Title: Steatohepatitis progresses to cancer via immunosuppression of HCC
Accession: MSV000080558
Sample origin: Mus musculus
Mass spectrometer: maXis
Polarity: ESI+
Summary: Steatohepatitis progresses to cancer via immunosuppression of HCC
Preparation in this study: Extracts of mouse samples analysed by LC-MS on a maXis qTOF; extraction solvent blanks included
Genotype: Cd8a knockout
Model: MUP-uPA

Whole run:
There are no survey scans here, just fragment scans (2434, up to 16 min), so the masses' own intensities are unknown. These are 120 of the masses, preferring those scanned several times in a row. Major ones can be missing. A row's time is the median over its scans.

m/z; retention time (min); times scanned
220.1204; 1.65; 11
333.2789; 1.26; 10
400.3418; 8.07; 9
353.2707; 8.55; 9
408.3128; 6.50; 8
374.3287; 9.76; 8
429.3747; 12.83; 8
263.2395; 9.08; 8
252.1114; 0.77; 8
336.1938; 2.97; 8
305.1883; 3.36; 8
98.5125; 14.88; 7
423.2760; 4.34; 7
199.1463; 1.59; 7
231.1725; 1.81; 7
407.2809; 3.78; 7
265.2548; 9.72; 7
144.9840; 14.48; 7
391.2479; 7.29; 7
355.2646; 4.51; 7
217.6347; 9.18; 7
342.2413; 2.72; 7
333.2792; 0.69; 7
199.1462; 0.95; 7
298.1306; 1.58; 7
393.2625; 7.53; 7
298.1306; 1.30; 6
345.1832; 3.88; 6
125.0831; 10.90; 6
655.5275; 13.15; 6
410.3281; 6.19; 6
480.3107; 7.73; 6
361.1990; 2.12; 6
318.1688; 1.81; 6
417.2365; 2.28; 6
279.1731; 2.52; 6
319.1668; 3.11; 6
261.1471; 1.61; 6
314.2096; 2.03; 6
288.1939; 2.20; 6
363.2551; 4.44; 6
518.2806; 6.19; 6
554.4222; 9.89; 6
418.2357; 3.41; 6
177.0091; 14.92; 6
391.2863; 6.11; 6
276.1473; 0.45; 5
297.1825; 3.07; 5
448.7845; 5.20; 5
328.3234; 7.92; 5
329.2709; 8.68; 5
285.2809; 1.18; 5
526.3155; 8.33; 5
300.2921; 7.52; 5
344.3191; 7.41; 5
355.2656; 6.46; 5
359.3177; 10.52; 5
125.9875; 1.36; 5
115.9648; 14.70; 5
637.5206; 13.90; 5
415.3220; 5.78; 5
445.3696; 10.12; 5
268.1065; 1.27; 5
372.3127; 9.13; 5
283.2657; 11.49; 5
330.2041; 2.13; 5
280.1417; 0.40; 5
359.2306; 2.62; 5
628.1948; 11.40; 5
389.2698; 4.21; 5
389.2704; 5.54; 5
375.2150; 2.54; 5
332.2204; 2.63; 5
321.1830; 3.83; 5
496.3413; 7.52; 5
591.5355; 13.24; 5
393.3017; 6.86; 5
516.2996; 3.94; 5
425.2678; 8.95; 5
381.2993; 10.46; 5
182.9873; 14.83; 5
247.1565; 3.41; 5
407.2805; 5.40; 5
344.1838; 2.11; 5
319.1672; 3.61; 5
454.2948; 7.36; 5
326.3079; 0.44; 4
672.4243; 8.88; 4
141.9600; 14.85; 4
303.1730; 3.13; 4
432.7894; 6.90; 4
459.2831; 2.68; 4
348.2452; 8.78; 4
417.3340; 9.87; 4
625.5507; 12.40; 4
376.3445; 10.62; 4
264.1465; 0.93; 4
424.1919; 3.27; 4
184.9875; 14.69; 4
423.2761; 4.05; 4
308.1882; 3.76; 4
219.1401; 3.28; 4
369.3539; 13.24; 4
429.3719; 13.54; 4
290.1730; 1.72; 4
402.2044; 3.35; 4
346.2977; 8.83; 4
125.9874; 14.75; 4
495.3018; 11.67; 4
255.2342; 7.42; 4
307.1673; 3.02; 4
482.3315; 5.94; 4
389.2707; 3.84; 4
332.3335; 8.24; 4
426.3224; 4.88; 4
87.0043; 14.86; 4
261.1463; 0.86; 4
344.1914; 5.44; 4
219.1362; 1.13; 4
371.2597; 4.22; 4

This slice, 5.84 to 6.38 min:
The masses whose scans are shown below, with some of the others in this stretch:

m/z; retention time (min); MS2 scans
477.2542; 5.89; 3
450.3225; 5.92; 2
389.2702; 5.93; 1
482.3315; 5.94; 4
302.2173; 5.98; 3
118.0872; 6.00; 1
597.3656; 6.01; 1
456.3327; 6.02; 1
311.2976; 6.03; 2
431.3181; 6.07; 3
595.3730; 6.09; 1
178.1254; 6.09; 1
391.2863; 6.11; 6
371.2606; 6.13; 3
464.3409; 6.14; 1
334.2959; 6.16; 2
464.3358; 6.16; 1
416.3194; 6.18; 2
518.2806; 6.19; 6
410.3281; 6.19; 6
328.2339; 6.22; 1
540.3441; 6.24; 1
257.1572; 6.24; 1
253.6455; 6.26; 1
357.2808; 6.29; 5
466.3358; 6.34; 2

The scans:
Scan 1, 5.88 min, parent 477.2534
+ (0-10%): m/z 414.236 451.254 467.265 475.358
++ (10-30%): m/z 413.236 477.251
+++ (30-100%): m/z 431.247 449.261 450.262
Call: Losses from the precursor: CO to 449.261, CH2O2 to 431.247, CH2O2 + H2O to 413.236.

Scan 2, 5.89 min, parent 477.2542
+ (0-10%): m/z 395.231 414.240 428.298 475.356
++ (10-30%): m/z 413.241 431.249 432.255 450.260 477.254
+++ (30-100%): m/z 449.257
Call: Losses from the precursor: CO to 449.257, CH2O2 to 431.249, CH2O2 + H2O to 413.241.

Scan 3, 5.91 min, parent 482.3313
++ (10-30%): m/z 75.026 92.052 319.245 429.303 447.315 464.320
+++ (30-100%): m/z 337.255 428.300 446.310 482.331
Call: Tentatively CSCCNC(=O)CCC(C)C1CCC2C3C(O)CC4CC(O)CCC4(C)C3CC(O)C12C or a related isomer (C27H47NO4S, [M+H]+).
Chance of each structure for C27H47NO4S [M+H]+:
- CSCCNC(=O)CCC(C)C1CCC2C3C(O)CC4CC(O)CCC4(C)C3CC(O)C12C (41%)
- CSCCNC(=O)CCC(C)C1CCC2C3C(O)C(O)C4CC(O)CCC4(C)C3CCC12C (12%)
- something else (47%)
Peaks:
- m/z 482.331 C27H48NO4S+ (precursor)
- m/z 464.320 C27H46NO3S+ (loss of H2O)
- m/z 446.310 C27H44NO2S+ (loss of 2 H2O)
- m/z 428.300 C27H42NOS+ (loss of 3 H2O)
- m/z 92.052 C3H10NS+
- m/z 75.026 C3H7S+

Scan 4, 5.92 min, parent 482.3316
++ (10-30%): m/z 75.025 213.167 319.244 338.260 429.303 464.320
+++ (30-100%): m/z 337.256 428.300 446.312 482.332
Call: Tentatively CSCCNC(=O)CCC(C)C1CCC2C3C(O)CC4CC(O)CCC4(C)C3CC(O)C12C or a related isomer (C27H47NO4S, [M+H]+).
Chance of each structure for C27H47NO4S [M+H]+:
- CSCCNC(=O)CCC(C)C1CCC2C3C(O)CC4CC(O)CCC4(C)C3CC(O)C12C (41%)
- CSCCNC(=O)CCC(C)C1CCC2C3C(O)C(O)C4CC(O)CCC4(C)C3CCC12C (12%)
- something else (47%)
Peaks:
- m/z 482.332 C27H48NO4S+ (precursor)
- m/z 464.320 C27H46NO3S+ (loss of H2O)
- m/z 446.312 C27H44NO2S+ (loss of 2 H2O)
- m/z 428.300 C27H42NOS+ (loss of 3 H2O)

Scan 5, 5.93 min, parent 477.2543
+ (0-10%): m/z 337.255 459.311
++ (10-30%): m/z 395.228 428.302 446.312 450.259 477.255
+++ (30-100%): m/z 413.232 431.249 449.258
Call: Losses from the precursor: CO to 449.258, CH2O2 to 431.249.

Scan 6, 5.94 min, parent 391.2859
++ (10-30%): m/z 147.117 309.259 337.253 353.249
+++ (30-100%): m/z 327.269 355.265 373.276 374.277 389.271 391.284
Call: The ion is C24H39O4+. Class: Steroids and steroid derivatives.
Chance of each structure:
- 3beta-Hydroxy-11-oxo-5beta-cholan-24-oic Acid, CC(CCC(=O)O)C1CCC2C3CCC4CC(O)CCC4(C)C3C(=O)CC12C as [M+H]+ (6%)
- cholic acid, CC(CCC(=O)O)C1CCC2C3C(O)CC4CC(O)CCC4(C)C3CC(O)C12C as [M+H-H2O]+ (4%)
- 3a,7k-chenodeoxy-cholic-acid, CC(CCC(=O)O)C1CCC2C3C(=O)CC4CC(O)CCC4(C)C3CCC12C as [M+H]+ (4%)
- something else (86%)
Peaks:
- m/z 391.284 C24H39O4+ (precursor)
- m/z 373.276 C24H37O3+ (loss of H2O)
- m/z 355.265 C24H35O2+ (loss of 2 H2O)
- m/z 337.253 C24H33O+ (loss of 3 H2O)
- m/z 327.269 C23H35O+ (loss of CH2O2 + H2O)
- m/z 309.259 C23H33+
- m/z 147.117 C11H15+

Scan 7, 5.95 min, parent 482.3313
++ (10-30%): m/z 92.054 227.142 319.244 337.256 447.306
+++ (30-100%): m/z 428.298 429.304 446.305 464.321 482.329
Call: Tentatively CSCCNC(=O)CCC(C)C1CCC2C3C(O)CC4CC(O)CCC4(C)C3CC(O)C12C or a related isomer (C27H47NO4S, [M+H]+).
Chance of each structure for C27H47NO4S [M+H]+:
- CSCCNC(=O)CCC(C)C1CCC2C3C(O)CC4CC(O)CCC4(C)C3CC(O)C12C (41%)
- CSCCNC(=O)CCC(C)C1CCC2C3C(O)C(O)C4CC(O)CCC4(C)C3CCC12C (12%)
- something else (47%)
Peaks:
- m/z 482.329 C27H48NO4S+ (precursor)
- m/z 464.321 C27H46NO3S+ (loss of H2O)
- m/z 428.298 C27H42NOS+ (loss of 3 H2O)
- m/z 227.142 C16H19O+
- m/z 92.054 C3H10NS+

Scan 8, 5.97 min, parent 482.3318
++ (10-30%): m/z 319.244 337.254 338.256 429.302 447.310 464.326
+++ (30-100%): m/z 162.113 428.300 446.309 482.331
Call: Tentatively CSCCNC(=O)CCC(C)C1CCC2C3C(O)CC4CC(O)CCC4(C)C3CC(O)C12C or a related isomer (C27H47NO4S, [M+H]+).
Chance of each structure for C27H47NO4S [M+H]+:
- CSCCNC(=O)CCC(C)C1CCC2C3C(O)CC4CC(O)CCC4(C)C3CC(O)C12C (41%)
- CSCCNC(=O)CCC(C)C1CCC2C3C(O)C(O)C4CC(O)CCC4(C)C3CCC12C (12%)
- something else (47%)
Peaks:
- m/z 482.331 C27H48NO4S+ (precursor)
- m/z 464.326 C27H46NO3S+ (loss of H2O)
- m/z 446.309 C27H44NO2S+ (loss of 2 H2O)
- m/z 428.300 C27H42NOS+ (loss of 3 H2O)
- m/z 338.256 C20H36NOS+
- m/z 162.113 C7H16NO3+

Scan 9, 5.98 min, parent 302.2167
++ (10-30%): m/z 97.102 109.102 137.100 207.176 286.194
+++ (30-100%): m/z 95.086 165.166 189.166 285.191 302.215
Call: Tentative composition C16H32NO2S+.
Peaks:
- m/z 302.215 C16H32NO2S+ (precursor)
- m/z 285.191 C16H29O2S+ (loss of NH3)
- m/z 207.176 C14H23O+
- m/z 165.166 C12H21+
- m/z 109.102 C8H13+
- m/z 97.102 C7H13+
- m/z 95.086 C7H11+

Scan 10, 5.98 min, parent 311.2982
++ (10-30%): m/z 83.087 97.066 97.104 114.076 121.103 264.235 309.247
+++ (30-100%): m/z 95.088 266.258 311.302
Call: Low-mass fragments fit 95.088 C7H11+, 83.087 C6H11+.

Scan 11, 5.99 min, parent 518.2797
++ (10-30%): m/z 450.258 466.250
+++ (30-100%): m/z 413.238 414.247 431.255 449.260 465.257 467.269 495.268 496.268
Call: Not annotated.

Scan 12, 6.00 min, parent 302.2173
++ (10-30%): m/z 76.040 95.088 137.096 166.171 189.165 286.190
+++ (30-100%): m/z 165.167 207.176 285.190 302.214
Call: Tentative composition C16H32NO2S+. This scan alone may not settle the call.
Peaks:
- m/z 302.214 C16H32NO2S+ (precursor)
- m/z 285.190 C16H29O2S+ (loss of NH3)
- m/z 207.176 C14H23O+
- m/z 189.165 C14H21+
- m/z 137.096 C9H13O+
- m/z 95.088 C7H11+
- m/z 76.040 C2H6NO2+

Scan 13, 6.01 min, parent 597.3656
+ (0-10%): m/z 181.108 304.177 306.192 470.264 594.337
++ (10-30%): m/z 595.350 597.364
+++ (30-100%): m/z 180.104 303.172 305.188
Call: Tentatively Stercobilinogen, CCC1C(=O)NC(Cc2[nH]c(Cc3[nH]c(CC4NC(=O)C(C)C4CC)c(C)c3CCC(=O)O)c(CCC(=O)O)c2C)C1C (C33H48N4O6, [M+H]+).
Chance of each structure for C33H48N4O6 [M+H]+:
- Stercobilinogen, CCC1C(=O)NC(Cc2[nH]c(Cc3[nH]c(CC4NC(=O)C(C)C4CC)c(C)c3CCC(=O)O)c(CCC(=O)O)c2C)C1C (55%)
- something else (45%)
Peaks:
- m/z 597.364 C33H49N4O6+ (precursor)
- m/z 470.264 C26H36N3O5+
- m/z 305.188 C17H25N2O3+
- m/z 303.172 C17H23N2O3+
- m/z 180.104 C10H14NO2+

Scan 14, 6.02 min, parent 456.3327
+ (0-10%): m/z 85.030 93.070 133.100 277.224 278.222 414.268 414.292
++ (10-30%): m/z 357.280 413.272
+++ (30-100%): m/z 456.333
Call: Tentative composition C25H46NO6+. This scan alone may not settle the call.

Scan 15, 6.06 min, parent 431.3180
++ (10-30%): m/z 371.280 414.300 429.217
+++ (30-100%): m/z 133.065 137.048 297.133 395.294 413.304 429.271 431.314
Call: Tentative composition C27H43O4+. Some main peaks are unassigned, so the spectrum may be mixed.

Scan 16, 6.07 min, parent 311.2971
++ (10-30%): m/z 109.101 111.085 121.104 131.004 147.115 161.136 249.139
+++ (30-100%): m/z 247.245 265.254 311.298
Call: Likely formula C20H38O2 ([M+H]+, ion C20H39O2+). Some main peaks are unassigned, so the spectrum may be mixed.

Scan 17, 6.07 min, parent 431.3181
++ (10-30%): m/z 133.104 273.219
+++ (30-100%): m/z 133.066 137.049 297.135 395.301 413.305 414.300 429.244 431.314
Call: Tentative composition C27H43O4+.

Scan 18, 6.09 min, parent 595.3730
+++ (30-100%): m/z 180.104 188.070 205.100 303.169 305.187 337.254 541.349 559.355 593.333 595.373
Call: Likely Trp-CA, CC(CCC(=O)NC(Cc1c[nH]c2ccccc12)C(=O)O)C1CCC2C3C(O)CC4CC(O)CCC4(C)C3CC(O)C12C or a close isomer (C35H50N2O6, [M+H]+). This scan alone may not settle the call.
Chance of each structure for C35H50N2O6 [M+H]+:
- Trp-CA, CC(CCC(=O)NC(Cc1c[nH]c2ccccc12)C(=O)O)C1CCC2C3C(O)CC4CC(O)CCC4(C)C3CC(O)C12C (26%)
- CC(CCC(=O)n1cc(CC(N)C(=O)O)c2ccccc21)C1CCC2C3C(O)CC4CC(O)CCC4(C)C3CC(O)C12C (3%)
- something else (71%)
Peaks:
- m/z 595.373 C35H51N2O6+ (precursor)
- m/z 559.355 C35H47N2O4+ (loss of 2 H2O)
- m/z 541.349 C35H45N2O3+ (loss of 3 H2O)
- m/z 305.187 C17H25N2O3+
- m/z 205.100 C11H13N2O2+
- m/z 180.104 C10H14NO2+

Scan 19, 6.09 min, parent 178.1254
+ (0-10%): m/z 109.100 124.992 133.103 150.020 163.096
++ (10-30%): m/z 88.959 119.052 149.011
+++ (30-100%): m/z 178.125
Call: The ion is C11H16NO+. This scan alone may not settle the call.

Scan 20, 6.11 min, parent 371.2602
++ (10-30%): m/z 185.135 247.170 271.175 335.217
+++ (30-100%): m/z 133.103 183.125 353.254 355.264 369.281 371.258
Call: Tentative composition C24H35O3+.

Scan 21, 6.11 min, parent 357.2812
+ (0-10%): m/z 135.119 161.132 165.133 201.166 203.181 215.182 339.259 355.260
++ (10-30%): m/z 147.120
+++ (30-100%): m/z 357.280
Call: Tentative composition C24H37O2+. Possibly formed in the source.

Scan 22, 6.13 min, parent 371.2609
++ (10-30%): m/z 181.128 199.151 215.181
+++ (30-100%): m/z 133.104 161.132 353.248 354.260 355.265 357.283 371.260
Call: Tentative composition C24H35O3+.

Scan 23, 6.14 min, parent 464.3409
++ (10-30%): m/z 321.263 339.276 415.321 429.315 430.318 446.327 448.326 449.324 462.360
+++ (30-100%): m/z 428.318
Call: Tentative composition C27H46NO5+.
Peaks:
- m/z 446.327 C27H44NO4+ (loss of H2O)
- m/z 428.318 C27H42NO3+ (loss of 2 H2O)

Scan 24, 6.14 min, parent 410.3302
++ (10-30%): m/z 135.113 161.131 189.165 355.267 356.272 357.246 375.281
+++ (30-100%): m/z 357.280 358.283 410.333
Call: Tentative composition C24H44NO4+.

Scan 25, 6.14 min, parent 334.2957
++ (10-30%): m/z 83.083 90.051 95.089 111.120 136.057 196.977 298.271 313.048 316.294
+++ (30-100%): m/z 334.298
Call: Tentative composition C18H40NO4+. This scan alone may not settle the call. Some main peaks are unassigned, so the spectrum may be mixed.

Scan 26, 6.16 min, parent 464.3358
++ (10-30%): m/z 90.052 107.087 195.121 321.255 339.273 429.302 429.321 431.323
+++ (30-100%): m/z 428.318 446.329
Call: Tentative composition C27H46NO5+.
Chance of each structure for C27H45NO5 [M+H]+:
- Sarcoursodeoxycholic acid, CC(CCC(=O)N(C)CC(=O)O)C1CCC2C3C(O)CC4CC(O)CCC4(C)C3CCC12C (9%)
- CNCC(=O)C1CC(O)CC2CC(O)C3C4CCC(C(C)CCC(=O)O)C4(C)CCC3C21C (6%)
- CC(CCC(=O)NCCC(=O)O)C1CCC2C3CC(O)C4CC(O)CCC4(C)C3CCC12C (in silico) (5%)
- CC(CCC(=O)N(C)CC(=O)O)C1CCC2C3CC(O)C4CC(O)CCC4(C)C3CCC12C (in silico) (3%)
- something else (77%)
Peaks:
- m/z 446.329 C27H44NO4+ (loss of H2O)
- m/z 429.302 C27H41O4+ (loss of H2O + NH3)
- m/z 428.318 C27H42NO3+ (loss of 2 H2O)
- m/z 339.273 C24H35O+
- m/z 107.087 C8H11+

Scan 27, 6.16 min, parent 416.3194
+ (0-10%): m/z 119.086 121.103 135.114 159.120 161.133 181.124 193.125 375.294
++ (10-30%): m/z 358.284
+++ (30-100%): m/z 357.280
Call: The ion is C26H42NO3+. This scan alone may not settle the call.
Peaks:
- m/z 375.294 C24H39O3+ (loss of C2H3N)
- m/z 357.280 C24H37O2+ (loss of C2H5NO)
- m/z 193.125 C12H17O2+
- m/z 181.124 C11H17O2+
- m/z 161.133 C12H17+
- m/z 121.103 C9H13+
- m/z 119.086 C9H11+

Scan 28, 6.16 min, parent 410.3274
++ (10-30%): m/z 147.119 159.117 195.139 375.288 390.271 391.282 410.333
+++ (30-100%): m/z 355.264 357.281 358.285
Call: Tentatively ChenoDeoxyCholic acid, CC(CCC(=O)O)C1CCC2C3C(O)CC4CC(O)CCC4(C)C3CCC12C or a related isomer (C24H40O4, [M+NH4]+).

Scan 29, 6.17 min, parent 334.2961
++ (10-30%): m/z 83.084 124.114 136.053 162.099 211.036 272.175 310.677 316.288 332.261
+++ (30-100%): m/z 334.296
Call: Tentative composition C18H40NO4+. This scan alone may not settle the call.

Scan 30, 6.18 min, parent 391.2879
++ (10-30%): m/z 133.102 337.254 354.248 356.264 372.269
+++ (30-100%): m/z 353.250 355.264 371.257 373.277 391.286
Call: Tentative composition C24H39O4+. Class: Steroids and steroid derivatives.
Chance of each structure for C24H38O4 [M+H]+:
- CC(CCC(=O)O)C1CCC2C3CC(=O)C4CC(O)CCC4(C)C3CCC12C (4%)
- 3beta,12alpha-Dihydroxychol-5-en-24-oic Acid, CC(CCC(=O)O)C1CCC2C3CC=C4CC(O)CCC4(C)C3CC(O)C12C (4%)
- 7alpha-hydroxy-3-oxo-5beta-cholan-24-oate, CC(CCC(=O)O)C1CCC2C3C(O)CC4CC(=O)CCC4(C)C3CCC12C (4%)
- 3beta-Hydroxy-11-oxo-5beta-cholan-24-oic Acid, CC(CCC(=O)O)C1CCC2C3CCC4CC(O)CCC4(C)C3C(=O)CC12C (3%)
- something else (85%)
Peaks:
- m/z 391.286 C24H39O4+ (precursor)
- m/z 373.277 C24H37O3+ (loss of H2O)
- m/z 355.264 C24H35O2+ (loss of 2 H2O)
- m/z 337.254 C24H33O+ (loss of 3 H2O)
- m/z 133.102 C10H13+

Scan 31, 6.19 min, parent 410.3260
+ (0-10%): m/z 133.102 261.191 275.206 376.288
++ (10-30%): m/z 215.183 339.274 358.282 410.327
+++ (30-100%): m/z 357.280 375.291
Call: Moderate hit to Deoxycholic acid, CC(CCC(=O)O)C1CCC2C3CCC4CC(O)CCC4(C)C3CC(O)C12C; C24H40O4 as [M+NH4]+. The formula is firmer than the structure. Alternative with the same formula: ChenoDeoxyCholic acid (CC(CCC(=O)O)C1CCC2C3C(O)CC4CC(O)CCC4(C)C3CCC12C).
Peaks:
- m/z 410.327 C24H44NO4+ (precursor)
- m/z 376.288 C23H38NO3+
- m/z 375.291 C24H39O3+ (loss of H2O + NH3)
- m/z 357.280 C24H37O2+ (loss of 2 H2O + NH3)
- m/z 339.274 C24H35O+
- m/z 215.183 C16H23+
- m/z 133.102 C10H13+

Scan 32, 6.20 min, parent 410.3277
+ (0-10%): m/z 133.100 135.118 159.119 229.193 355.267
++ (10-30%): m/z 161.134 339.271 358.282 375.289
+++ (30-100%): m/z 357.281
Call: Likely formula C24H40O4 ([M+NH4]+, ion C24H44NO4+).
Chance of each structure for C24H40O4 [M+NH4]+:
- Deoxycholic acid, CC(CCC(=O)O)C1CCC2C3CCC4CC(O)CCC4(C)C3CC(O)C12C (20%)
- Hyodeoxycholic acid, CC(CCC(=O)O)C1CCC2C3CC(O)C4CC(O)CCC4(C)C3CCC12C (12%)
- ChenoDeoxyCholic acid, CC(CCC(=O)O)C1CCC2C3C(O)CC4CC(O)CCC4(C)C3CCC12C (8%)
- 11beta,12beta-Dihydroxy-5beta-cholan-24-oic Acid, CC(CCC(=O)O)C1CCC2C3CCC4CCCCC4(C)C3C(O)C(O)C12C (7%)
- CC(CCC(=O)O)C1CCC2C3CCC4CC(O)CCC4(C)C3C(O)CC12C (6%)
- something else (47%)
Peaks:
- m/z 375.289 C24H39O3+ (loss of H2O + NH3)
- m/z 357.281 C24H37O2+ (loss of 2 H2O + NH3)
- m/z 339.271 C24H35O+
- m/z 161.134 C12H17+
- m/z 159.119 C12H15+
- m/z 135.118 C10H15+

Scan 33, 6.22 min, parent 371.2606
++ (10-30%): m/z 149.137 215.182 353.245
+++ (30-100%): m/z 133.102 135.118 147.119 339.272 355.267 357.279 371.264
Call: Tentative composition C24H35O3+.

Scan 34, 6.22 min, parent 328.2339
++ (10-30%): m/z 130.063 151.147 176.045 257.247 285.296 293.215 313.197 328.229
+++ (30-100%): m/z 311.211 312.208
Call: Unassigned.

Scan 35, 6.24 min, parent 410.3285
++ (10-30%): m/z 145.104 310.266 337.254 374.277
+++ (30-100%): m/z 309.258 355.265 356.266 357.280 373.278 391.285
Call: The ion is C24H44NO4+. This scan alone may not settle the call. Some main peaks are unassigned, so the spectrum may be mixed.

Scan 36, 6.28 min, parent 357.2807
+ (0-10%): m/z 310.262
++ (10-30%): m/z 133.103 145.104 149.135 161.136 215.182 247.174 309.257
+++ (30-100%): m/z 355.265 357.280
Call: Tentative composition C24H37O2+.

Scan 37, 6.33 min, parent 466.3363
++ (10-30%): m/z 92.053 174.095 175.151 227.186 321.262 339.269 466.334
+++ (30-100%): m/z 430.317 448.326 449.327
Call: Tentative composition C27H48NO3S+. This scan alone may not settle the call.
Peaks:
- m/z 466.334 C27H48NO3S+ (precursor)
- m/z 448.326 C27H46NO2S+ (loss of H2O)
- m/z 430.317 C27H44NOS+ (loss of 2 H2O)
- m/z 339.269 C24H35O+
- m/z 227.186 C14H27S+
- m/z 174.095 C8H16NOS+
- m/z 92.053 C3H10NS+

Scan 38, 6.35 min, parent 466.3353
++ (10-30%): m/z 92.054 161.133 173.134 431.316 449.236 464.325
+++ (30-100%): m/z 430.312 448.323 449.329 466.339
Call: Tentative composition C27H48NO3S+. This scan alone may not settle the call.
Peaks:
- m/z 466.339 C27H48NO3S+ (precursor)
- m/z 448.323 C27H46NO2S+ (loss of H2O)
- m/z 430.312 C27H44NOS+ (loss of 2 H2O)
- m/z 173.134 C13H17+
- m/z 161.133 C12H17+
- m/z 92.054 C3H10NS+

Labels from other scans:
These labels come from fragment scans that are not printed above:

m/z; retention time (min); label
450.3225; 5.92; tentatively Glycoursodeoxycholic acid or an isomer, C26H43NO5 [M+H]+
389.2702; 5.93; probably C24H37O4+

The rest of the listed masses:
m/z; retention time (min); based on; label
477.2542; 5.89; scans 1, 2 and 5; unassigned
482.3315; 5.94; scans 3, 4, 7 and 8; tentatively CSCCNC(=O)CCC(C)C1CCC2C3C(O)CC4CC(O)CCC4(C)C3CC(O)C12C or an isomer, C27H47NO4S [M+H]+
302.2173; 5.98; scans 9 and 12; tentatively C16H32NO2S+
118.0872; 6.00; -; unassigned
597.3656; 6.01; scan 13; tentatively Stercobilinogen, C33H48N4O6 [M+H]+
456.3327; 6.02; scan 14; tentatively C25H46NO6+
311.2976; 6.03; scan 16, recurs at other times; probably C20H38O2 [M+H]+ (the spectrum may be mixed) (perhaps background, or a peak's tail)
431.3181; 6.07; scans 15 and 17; tentatively C27H43O4+ (the spectrum may be mixed)
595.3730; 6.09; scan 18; likely Trp-CA or an isomer, C35H50N2O6 [M+H]+
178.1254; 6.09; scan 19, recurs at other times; probably C11H16NO+ (perhaps background, or a peak's tail)
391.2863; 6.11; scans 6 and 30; C24H39O4+
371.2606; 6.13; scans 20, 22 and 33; tentatively C24H35O3+
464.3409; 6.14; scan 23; tentatively C27H46NO5+
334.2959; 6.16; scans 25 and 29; tentatively C18H40NO4+ (the spectrum may be mixed)
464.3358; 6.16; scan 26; tentatively C27H46NO5+
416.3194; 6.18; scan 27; probably C26H42NO3+
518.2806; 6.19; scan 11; unassigned
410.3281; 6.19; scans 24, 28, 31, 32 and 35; tentatively ChenoDeoxyCholic acid or an isomer, C24H40O4 [M+NH4]+
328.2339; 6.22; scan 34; unassigned
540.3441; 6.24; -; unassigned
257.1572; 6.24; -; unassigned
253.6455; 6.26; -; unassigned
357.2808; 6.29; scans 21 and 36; tentatively C24H37O2+
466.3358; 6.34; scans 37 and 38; tentatively C27H48NO3S+